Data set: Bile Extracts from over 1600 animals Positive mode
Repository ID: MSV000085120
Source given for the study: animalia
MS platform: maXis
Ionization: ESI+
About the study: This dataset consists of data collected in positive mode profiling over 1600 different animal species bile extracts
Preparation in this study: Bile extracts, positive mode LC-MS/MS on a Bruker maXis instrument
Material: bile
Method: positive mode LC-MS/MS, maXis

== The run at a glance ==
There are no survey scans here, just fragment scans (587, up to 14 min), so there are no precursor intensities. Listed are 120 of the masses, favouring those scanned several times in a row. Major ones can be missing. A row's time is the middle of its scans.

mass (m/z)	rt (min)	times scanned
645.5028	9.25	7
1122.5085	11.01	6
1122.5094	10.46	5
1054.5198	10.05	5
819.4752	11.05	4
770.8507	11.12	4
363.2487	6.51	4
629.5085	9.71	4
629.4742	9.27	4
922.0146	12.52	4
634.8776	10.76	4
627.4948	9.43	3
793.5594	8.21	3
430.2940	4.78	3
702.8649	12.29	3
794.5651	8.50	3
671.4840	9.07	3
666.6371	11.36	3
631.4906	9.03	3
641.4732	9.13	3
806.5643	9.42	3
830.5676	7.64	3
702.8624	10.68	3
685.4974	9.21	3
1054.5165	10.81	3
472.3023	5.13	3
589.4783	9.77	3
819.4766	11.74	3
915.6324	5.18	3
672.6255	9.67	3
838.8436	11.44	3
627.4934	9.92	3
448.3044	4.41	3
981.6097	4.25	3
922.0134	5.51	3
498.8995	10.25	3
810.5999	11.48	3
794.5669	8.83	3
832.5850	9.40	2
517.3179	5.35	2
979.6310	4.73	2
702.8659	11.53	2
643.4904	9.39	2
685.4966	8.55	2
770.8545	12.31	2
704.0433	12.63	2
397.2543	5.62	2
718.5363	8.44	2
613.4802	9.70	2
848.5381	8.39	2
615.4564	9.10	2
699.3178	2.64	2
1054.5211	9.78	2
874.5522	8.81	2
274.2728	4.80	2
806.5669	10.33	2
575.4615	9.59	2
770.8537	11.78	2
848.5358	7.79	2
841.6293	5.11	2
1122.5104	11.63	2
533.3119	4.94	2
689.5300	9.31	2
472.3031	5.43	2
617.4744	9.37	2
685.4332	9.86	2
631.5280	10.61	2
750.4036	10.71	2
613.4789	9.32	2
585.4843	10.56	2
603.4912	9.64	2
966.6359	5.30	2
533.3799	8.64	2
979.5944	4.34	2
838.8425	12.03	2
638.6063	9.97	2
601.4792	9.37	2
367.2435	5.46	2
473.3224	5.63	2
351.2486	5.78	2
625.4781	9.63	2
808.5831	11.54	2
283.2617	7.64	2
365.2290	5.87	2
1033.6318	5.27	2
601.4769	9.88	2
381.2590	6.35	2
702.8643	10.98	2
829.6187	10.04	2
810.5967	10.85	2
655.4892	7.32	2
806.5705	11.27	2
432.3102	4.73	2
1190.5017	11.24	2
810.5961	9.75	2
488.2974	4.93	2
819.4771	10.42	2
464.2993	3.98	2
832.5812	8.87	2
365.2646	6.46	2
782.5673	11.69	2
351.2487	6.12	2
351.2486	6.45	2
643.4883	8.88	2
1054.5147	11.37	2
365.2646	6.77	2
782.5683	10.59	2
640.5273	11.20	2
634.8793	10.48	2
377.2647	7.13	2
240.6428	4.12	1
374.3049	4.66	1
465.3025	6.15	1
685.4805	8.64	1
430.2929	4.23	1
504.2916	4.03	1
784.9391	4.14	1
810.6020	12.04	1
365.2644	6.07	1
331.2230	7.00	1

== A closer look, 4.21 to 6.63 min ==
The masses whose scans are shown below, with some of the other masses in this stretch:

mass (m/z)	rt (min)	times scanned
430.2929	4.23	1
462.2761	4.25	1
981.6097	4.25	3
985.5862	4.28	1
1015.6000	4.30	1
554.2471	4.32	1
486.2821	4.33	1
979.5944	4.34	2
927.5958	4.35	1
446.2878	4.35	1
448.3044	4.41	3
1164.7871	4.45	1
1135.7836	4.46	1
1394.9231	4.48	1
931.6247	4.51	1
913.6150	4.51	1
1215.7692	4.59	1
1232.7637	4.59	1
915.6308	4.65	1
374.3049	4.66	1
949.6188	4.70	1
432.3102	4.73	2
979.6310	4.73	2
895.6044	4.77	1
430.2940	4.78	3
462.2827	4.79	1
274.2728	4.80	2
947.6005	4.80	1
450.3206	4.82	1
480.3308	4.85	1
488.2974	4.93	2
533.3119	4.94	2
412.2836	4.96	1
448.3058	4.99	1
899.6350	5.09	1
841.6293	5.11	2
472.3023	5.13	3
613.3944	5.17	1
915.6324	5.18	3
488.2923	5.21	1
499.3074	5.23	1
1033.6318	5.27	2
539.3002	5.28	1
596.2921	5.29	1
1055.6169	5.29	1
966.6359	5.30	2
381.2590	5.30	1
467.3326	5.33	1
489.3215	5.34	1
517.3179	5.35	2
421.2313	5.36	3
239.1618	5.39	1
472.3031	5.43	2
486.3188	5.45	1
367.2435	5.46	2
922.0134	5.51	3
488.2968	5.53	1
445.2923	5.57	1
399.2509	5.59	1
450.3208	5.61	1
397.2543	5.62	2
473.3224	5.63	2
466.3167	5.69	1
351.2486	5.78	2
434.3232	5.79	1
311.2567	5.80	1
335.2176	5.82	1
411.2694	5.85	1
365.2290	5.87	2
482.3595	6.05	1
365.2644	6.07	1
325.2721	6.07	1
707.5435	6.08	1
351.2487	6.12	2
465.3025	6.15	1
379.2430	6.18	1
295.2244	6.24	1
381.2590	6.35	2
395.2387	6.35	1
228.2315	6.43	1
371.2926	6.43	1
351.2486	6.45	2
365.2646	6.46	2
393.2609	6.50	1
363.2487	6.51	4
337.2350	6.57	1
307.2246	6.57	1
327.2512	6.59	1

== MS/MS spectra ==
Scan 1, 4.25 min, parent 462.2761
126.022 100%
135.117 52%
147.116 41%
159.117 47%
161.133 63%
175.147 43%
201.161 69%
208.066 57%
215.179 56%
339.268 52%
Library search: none. Formula: undetermined. By mass alone: 161.133 C12H17+, 159.117 C12H15+, 135.117 C10H15+.

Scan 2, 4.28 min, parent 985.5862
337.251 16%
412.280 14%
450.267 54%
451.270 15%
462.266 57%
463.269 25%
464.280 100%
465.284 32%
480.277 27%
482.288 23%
Best ion formula, uncertain: C52H86N2NaO14+. Another ion of the same compound would help confirm this.

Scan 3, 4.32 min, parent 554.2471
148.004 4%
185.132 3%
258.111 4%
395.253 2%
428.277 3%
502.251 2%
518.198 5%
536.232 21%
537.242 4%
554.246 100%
Best ion formula, uncertain: C29H36N3O8+. This scan alone may not settle the call.

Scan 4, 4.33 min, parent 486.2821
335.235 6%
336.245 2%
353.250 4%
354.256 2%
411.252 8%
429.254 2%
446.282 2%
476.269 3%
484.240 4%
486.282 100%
Best ion formula, uncertain: C26H41NNaO6+. This scan alone may not settle the call.

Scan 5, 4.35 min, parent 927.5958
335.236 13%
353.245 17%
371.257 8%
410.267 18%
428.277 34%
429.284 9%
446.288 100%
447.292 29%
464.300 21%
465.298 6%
Peaks explained: 464.300 C26H42NO6+, 446.288 C26H40NO5+, 428.277 C26H38NO4+, 410.267 C26H36NO3+. Best ion formula, uncertain: C52H83N2O12+. Class: Steroids and steroid derivatives.

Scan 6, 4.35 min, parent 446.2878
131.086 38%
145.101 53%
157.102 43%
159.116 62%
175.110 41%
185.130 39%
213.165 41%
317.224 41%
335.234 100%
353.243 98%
Fragment formulas: 159.116 C12H15+, 157.102 C12H13+, 145.101 C11H13+. Composition C26H40NO5+; not identified further. Class: Steroids and steroid derivatives.
Possible structures for C26H39NO5 [M+H]+ (probability):
  14% CC(CCC(=O)NCC(=O)O)C1CCC2C3C(=O)C=C4CC(O)CCC4(C)C3CCC12C
  86% not listed

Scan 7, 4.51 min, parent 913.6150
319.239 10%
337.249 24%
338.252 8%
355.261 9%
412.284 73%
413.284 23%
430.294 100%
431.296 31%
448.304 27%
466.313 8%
Fragment formulas: 448.304 C26H42NO5+, 430.294 C26H40NO4+, 412.284 C26H38NO3+, 337.249 C19H33N2O3+. [M+H]+ of C52H84N2O11; best candidate, uncertain: CC(CCC(=O)NCC(=O)OC1CCC2(C)C(C1)CC(O)C1C2CC(O)C2(C)C(C(C)CCC(=O)NCC(=O)O)CCC12)C1CCC2C3C(O)CC4CC(O)CCC4(C)C3CC(O)C12C.
Possible structures for C52H84N2O11 [M+H]+ (probability):
  51% CC(CCC(=O)NCC(=O)OC1CCC2(C)C(C1)CC(O)C1C2CC(O)C2(C)C(C(C)CCC(=O)NCC(=O)O)CCC12)C1CCC2C3C(O)CC4CC(O)CCC4(C)C3CC(O)C12C
  49% not listed

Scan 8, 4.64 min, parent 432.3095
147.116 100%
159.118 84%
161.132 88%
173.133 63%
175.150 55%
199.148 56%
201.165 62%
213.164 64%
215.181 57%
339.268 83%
Assigned product ions: 339.268 C24H35O+, 161.132 C12H17+, 147.116 C11H15+. Ion C26H42NO4+, likely [M+H-H2O]+ of C26H43NO5; structure open. Class: Steroids and steroid derivatives.
Possible structures (probability):
  9% CC(CCC(=O)NCC(=O)O)C1CCC2C3CC=C4CC(O)CCC4(C)C3CCC12C as [M+H]+
  5% Glycohyodeoxycholic acid, CC(CCC(=O)NCC(=O)O)C1CCC2C3CC(O)C4CC(O)CCC4(C)C3CCC12C as [M+H-H2O]+
  86% not listed

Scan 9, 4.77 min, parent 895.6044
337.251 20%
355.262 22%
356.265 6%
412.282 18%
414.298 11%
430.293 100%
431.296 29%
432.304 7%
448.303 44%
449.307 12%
Fragment formulas: 448.303 C26H42NO5+, 430.293 C26H40NO4+. Composition C52H83N2O10+; not identified further. Class: Steroids and steroid derivatives.

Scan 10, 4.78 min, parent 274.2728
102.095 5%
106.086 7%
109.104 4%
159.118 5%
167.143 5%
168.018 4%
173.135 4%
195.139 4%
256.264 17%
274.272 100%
Fragments: 256.264 C16H34NO+, 106.086 C4H12NO2+. Composition C16H36NO2+; not identified further.

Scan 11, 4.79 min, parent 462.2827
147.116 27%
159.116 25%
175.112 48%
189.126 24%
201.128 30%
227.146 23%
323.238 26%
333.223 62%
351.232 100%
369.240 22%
Assigned ions: 351.232 C24H31O2+, 333.223 C24H29O+, 175.112 C12H15O+. Ion C26H40NO6+, likely [M+H]+ of C26H39NO6; structure open. Class: Steroids and steroid derivatives.

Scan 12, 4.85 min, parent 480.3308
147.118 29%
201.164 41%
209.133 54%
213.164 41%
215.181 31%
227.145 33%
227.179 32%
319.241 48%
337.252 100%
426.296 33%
Fragment formulas: 337.252 C24H33O+, 319.241 C24H31+, 209.133 C16H17+, 201.164 C15H21+. Composition C27H46NO6+; not identified further. Class: Steroids and steroid derivatives.

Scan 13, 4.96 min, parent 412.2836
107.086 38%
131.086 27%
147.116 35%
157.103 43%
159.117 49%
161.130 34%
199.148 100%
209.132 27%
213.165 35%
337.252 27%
Peaks explained: 199.148 C15H19+, 159.117 C12H15+, 147.116 C11H15+, 107.086 C8H11+. Best ion formula, uncertain: C26H38NO3+.

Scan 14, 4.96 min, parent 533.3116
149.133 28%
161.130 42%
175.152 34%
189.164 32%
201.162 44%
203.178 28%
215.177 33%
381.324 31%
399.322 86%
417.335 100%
Fragments: 203.178 C15H23+, 201.162 C15H21+, 189.164 C14H21+, 175.152 C10H23S+. Ion C27H49O8S+, likely [M+H]+ of C27H48O8S; structure open.

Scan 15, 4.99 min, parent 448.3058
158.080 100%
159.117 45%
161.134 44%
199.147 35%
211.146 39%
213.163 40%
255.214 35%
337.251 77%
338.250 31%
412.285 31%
Composition C26H42NO5+; not identified further. Class: Steroids and steroid derivatives. This scan alone may not settle the call.

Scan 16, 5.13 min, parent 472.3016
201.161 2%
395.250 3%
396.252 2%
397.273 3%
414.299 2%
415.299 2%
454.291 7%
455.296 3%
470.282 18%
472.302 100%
Composition C26H43NNaO5+; not identified further.

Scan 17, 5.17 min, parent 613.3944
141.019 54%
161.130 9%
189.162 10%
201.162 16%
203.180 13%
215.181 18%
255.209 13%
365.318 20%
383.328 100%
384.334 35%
Assigned ions: 383.328 C27H43O+, 215.181 C16H23+, 201.162 C15H21+, 141.019 C6H5O4+. Ion C33H57O10+, likely [M+H]+ of C33H56O10; structure open. Class: Steroids and steroid derivatives.

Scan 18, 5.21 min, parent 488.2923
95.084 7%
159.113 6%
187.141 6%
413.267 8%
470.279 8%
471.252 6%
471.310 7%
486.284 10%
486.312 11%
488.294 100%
Best ion formula, uncertain: C26H43NNaO6+. This scan alone may not settle the call.

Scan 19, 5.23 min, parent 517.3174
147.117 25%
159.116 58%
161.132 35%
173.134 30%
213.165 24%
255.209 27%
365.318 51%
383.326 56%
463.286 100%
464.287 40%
Assigned ions: 463.286 C27H43O4S+, 255.209 C19H27+, 173.134 C13H17+, 161.132 C12H17+, 159.116 C12H15+, 147.117 C11H15+. Ion C27H49O7S+, likely [M+H]+ of C27H48O7S; structure open. Class: Steroids and steroid derivatives.
Possible structures for C27H48O7S [M+H]+ (probability):
  13% CC(CCCC(C)C1CCC2C3C(O)CC4CC(O)CCC4(C)C3CC(O)C12C)COS(=O)(=O)O (in silico)
  87% not listed

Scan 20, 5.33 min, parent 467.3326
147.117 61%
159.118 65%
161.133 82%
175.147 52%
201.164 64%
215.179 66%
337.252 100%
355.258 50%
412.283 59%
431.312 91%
Tentatively CC(CCC(O)C(C)C(=O)O)C1CCC2C3C(O)CC4CC(O)CCC4(C)C3CC(O)C12C or a related isomer (C27H46O6, [M+H]+). Class: Steroids and steroid derivatives. This scan alone may not settle the call.

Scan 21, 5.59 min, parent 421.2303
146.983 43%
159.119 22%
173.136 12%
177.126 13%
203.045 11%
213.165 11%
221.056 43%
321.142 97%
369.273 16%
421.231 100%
Fragment formulas: 321.142 C12H27NaO6P+, 213.165 C16H21+, 203.045 C6H13NaO4P+, 146.983 C4H4O4P+. [M+Na]+ of C18H39O7P; best candidate, uncertain: Tri(butoxyethyl)phosphate, CCCCOCCOP(=O)(OCCOCCCC)OCCOCCCC. Class: Organic phosphoric acids and derivatives.
Possible structures for C18H39O7P [M+Na]+ (probability):
  64% Tri(butoxyethyl)phosphate, CCCCOCCOP(=O)(OCCOCCCC)OCCOCCCC
  36% not listed

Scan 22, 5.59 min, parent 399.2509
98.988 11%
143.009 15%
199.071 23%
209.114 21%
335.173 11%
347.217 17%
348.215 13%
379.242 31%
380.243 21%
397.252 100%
Composition C18H40O7P+; not identified further. Another ion of the same compound would help confirm this. Some main peaks are unassigned, so the spectrum may be mixed.

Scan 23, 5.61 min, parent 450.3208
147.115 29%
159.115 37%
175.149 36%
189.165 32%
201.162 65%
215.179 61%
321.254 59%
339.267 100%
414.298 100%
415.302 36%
Fragments: 414.298 C26H40NO3+, 339.267 C24H35O+, 215.179 C16H23+, 201.162 C15H21+. Likely Glycoursodeoxycholic acid, CC(CCC(=O)NCC(=O)O)C1CCC2C3C(O)CC4CC(O)CCC4(C)C3CCC12C (C26H43NO5, [M+H]+). Class: Steroids and steroid derivatives.
Possible structures for C26H43NO5 [M+H]+ (probability):
  83% Glycoursodeoxycholic acid, CC(CCC(=O)NCC(=O)O)C1CCC2C3C(O)CC4CC(O)CCC4(C)C3CCC12C
  3% glycodeoxycholic acid, CC(CCC(=O)NCC(=O)O)C1CCC2C3CCC4CC(O)CCC4(C)C3CC(O)C12C
  14% not listed

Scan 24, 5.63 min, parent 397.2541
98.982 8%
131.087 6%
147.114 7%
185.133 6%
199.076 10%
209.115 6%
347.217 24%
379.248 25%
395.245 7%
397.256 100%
Best ion formula, uncertain: C20H38NaO6+. This scan alone may not settle the call.

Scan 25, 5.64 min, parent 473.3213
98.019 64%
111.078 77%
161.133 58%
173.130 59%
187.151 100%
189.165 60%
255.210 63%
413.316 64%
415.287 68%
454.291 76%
Best ion formula, uncertain: C29H45O5+. This scan alone may not settle the call.

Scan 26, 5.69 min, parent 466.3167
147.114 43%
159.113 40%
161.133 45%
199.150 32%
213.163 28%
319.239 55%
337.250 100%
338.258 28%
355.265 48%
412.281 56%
Fragments: 355.265 C24H35O2+, 337.250 C24H33O+, 319.239 C24H31+, 213.163 C16H21+, 161.133 C12H17+. Composition C26H44NO6+; not identified further. Class: Steroids and steroid derivatives.

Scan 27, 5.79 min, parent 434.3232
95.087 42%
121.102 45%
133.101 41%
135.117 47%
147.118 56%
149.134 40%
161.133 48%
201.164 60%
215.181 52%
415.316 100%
Composition C26H44NO4+; not identified further.

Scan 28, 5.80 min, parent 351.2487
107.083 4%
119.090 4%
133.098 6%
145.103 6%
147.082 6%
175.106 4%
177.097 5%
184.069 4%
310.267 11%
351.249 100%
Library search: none. Formula: undetermined.

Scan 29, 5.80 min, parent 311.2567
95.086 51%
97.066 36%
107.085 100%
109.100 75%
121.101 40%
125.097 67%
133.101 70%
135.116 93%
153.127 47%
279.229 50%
Fragment formulas: 135.116 C10H15+, 107.085 C8H11+. Ion C19H35O3+, likely [M+H]+ of C19H34O3; structure open.

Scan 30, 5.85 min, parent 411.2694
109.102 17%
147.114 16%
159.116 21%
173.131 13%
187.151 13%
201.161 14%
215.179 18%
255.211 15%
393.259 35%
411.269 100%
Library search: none. Ranked ion formulas (unconfirmed): C21H40NaO6+ 0.15. Losses from the precursor: H2O to 393.259.

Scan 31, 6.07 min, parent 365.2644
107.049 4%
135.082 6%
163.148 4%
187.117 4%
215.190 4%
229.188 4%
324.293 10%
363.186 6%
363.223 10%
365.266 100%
Best ion formula, uncertain: C22H37O4+. This scan alone may not settle the call.

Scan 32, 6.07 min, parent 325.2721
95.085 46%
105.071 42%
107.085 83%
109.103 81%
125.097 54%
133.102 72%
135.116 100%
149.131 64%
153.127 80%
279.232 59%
Assigned product ions: 279.232 C18H31O2+, 153.127 C10H17O+, 149.131 C11H17+, 135.116 C10H15+, 133.102 C10H13+, 107.085 C8H11+. Composition C20H37O3+; not identified further.

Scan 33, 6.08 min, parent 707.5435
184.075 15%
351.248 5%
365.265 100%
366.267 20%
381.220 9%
Assigned product ions: 365.265 C20H38NaO4+, 351.248 C19H36NaO4+. Best ion formula, uncertain: C40H76NaO8+.

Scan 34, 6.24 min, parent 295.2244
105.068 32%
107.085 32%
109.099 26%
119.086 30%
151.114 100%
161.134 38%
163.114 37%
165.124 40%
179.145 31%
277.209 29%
Assigned ions: 119.086 C9H11+, 107.085 C8H11+. Composition C18H31O3+; not identified further. Some main peaks are unassigned, so the spectrum may be mixed.

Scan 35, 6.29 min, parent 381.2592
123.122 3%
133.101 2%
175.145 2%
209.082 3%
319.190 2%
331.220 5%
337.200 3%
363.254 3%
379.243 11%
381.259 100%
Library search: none. Formula: undetermined. By mass alone: 133.101 C10H13+.

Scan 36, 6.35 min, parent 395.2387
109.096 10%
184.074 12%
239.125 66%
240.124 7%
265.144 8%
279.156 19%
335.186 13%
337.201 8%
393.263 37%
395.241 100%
Fragment formulas: 279.156 C14H24NaO4+, 239.125 C11H20NaO4+. Best ion formula, uncertain: C20H36NaO6+.

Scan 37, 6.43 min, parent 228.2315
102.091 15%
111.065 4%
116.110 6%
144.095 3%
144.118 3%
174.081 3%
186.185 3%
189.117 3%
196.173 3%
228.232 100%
Fragment formulas: 186.185 C11H24NO+, 102.091 C5H12NO+. Ion C14H30NO+, likely [M+H]+ of C14H29NO; structure open.

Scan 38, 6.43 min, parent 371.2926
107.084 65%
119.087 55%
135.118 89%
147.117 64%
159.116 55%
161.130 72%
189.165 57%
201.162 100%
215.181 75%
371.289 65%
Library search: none. Ranked ion formulas (unconfirmed): C25H39O2+ 0.69. Under C25H39O2+: fragment formulas: 215.181 C16H23+, 201.162 C15H21+, 147.117 C11H15+, 135.118 C10H15+.

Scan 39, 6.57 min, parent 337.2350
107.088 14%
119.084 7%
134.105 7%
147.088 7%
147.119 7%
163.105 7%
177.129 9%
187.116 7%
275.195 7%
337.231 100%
Best ion formula, uncertain: C18H34NaO4+. Another ion of the same compound would help confirm this.

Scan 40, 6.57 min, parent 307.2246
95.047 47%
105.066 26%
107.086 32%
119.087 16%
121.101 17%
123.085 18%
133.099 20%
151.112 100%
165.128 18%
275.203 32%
Best ion formula, uncertain: C19H31O3+. This scan alone may not settle the call.

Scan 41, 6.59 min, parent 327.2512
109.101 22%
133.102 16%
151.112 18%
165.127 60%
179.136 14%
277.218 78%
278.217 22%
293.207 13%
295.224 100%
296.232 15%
Peaks explained: 277.218 C18H29O2+, 165.127 C11H17O+, 151.112 C10H15O+, 133.102 C10H13+, 109.101 C8H13+. Ion C19H35O4+, likely [M+H]+ of C19H34O4; structure open.
Possible structures for C19H34O4 [M+H]+ (probability):
  16% methyl 9,12-dioxooctadecanoate, CCCCCCC(=O)CCC(=O)CCCCCCCC(=O)OC
  4% methyl 8,11-dioxooctadecanoate, CCCCCCCC(=O)CCC(=O)CCCCCCC(=O)OC
  80% not listed

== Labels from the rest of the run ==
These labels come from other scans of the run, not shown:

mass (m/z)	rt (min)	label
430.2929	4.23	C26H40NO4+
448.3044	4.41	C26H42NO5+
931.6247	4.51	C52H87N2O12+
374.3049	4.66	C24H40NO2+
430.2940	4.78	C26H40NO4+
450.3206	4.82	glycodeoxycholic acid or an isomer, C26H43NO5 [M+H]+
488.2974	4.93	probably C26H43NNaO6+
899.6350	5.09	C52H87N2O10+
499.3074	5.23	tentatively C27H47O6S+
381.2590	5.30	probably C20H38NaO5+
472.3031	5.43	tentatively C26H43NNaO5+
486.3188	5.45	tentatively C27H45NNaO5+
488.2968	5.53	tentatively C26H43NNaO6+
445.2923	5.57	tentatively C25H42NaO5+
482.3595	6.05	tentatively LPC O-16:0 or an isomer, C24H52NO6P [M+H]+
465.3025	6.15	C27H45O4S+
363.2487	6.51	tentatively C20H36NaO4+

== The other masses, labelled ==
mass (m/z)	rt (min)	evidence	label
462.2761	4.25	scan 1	unlabelled
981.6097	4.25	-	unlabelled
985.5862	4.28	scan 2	tentatively C52H86N2NaO14+
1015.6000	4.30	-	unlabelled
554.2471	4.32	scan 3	tentatively C29H36N3O8+
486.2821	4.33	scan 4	tentatively C26H41NNaO6+
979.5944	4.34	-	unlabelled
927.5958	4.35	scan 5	tentatively C52H83N2O12+
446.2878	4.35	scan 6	C26H40NO5+
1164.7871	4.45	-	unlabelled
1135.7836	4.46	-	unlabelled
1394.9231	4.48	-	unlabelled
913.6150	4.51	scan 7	tentatively CC(CCC(=O)NCC(=O)OC1CCC2(C)C(C1)CC(O)C1C2CC(O)C2(C)C(C(C)CCC(=O)NCC(=O)O)CCC12)C1CCC2C3C(O)CC4CC(O)CCC4(C)C3CC(O)C12C, C52H84N2O11 [M+H]+
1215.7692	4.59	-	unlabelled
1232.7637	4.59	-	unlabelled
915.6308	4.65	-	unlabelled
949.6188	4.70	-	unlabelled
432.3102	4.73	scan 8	probably C26H43NO5 [M+H-H2O]+
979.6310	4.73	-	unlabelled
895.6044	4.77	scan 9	C52H83N2O10+
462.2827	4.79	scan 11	probably C26H39NO6 [M+H]+
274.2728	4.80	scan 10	probably C16H36NO2+
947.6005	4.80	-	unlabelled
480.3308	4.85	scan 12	C27H46NO6+
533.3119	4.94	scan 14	probably C27H48O8S [M+H]+
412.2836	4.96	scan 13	tentatively C26H38NO3+
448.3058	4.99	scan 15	probably C26H42NO5+
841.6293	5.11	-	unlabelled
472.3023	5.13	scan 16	probably C26H43NNaO5+
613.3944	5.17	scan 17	probably C33H56O10 [M+H]+
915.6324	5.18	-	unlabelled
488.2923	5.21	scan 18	tentatively C26H43NNaO6+
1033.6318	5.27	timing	probably [2M+H]+ of the molecule that gives 517.3179 (C27H48O7S)
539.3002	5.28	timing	probably [M+Na]+ of the molecule that gives 517.3179 (C27H48O7S)
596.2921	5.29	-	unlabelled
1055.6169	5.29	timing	probably [2M+Na]+ of the molecule that gives 517.3179 (C27H48O7S)
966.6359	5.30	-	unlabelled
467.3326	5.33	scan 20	tentatively CC(CCC(O)C(C)C(=O)O)C1CCC2C3C(O)CC4CC(O)CCC4(C)C3CC(O)C12C or an isomer, C27H46O6 [M+H]+
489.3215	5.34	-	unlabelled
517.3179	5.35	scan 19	probably C27H48O7S [M+H]+
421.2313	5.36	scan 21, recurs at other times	tentatively Tri(butoxyethyl)phosphate, C18H39O7P [M+Na]+, usually a lab contaminant (perhaps background, or a peak's tail)
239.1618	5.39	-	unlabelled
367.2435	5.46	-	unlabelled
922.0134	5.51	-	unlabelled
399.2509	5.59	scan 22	probably C18H40O7P+ (the spectrum may be mixed)
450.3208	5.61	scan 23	likely Glycoursodeoxycholic acid, C26H43NO5 [M+H]+
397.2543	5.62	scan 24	tentatively C20H38NaO6+
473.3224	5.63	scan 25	tentatively C29H45O5+
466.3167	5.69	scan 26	C26H44NO6+
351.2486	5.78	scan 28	unlabelled
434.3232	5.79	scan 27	probably C26H44NO4+
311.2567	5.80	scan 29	probably C19H34O3 [M+H]+
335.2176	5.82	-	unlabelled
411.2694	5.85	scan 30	unlabelled
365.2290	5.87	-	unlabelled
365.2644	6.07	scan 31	tentatively C22H37O4+
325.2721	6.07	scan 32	C20H37O3+
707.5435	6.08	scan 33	tentatively C40H76NaO8+
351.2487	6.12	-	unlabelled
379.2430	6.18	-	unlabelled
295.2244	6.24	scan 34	probably C18H31O3+ (the spectrum may be mixed)
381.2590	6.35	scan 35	unlabelled
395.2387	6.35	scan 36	tentatively C20H36NaO6+
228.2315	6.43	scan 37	probably C14H29NO [M+H]+
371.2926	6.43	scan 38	unlabelled
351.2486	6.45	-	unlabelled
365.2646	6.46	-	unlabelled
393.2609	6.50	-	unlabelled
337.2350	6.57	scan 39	tentatively C18H34NaO4+
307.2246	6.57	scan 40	tentatively C19H31O3+
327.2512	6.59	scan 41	probably C19H34O4 [M+H]+

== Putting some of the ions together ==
- At 5.35 min, 4 masses probably come from one molecule, C27H48O7S: 517.3179 [M+H]+, 539.3002 [M+Na]+, 1033.6318 [2M+H]+ and 1055.6169 [2M+Na]+.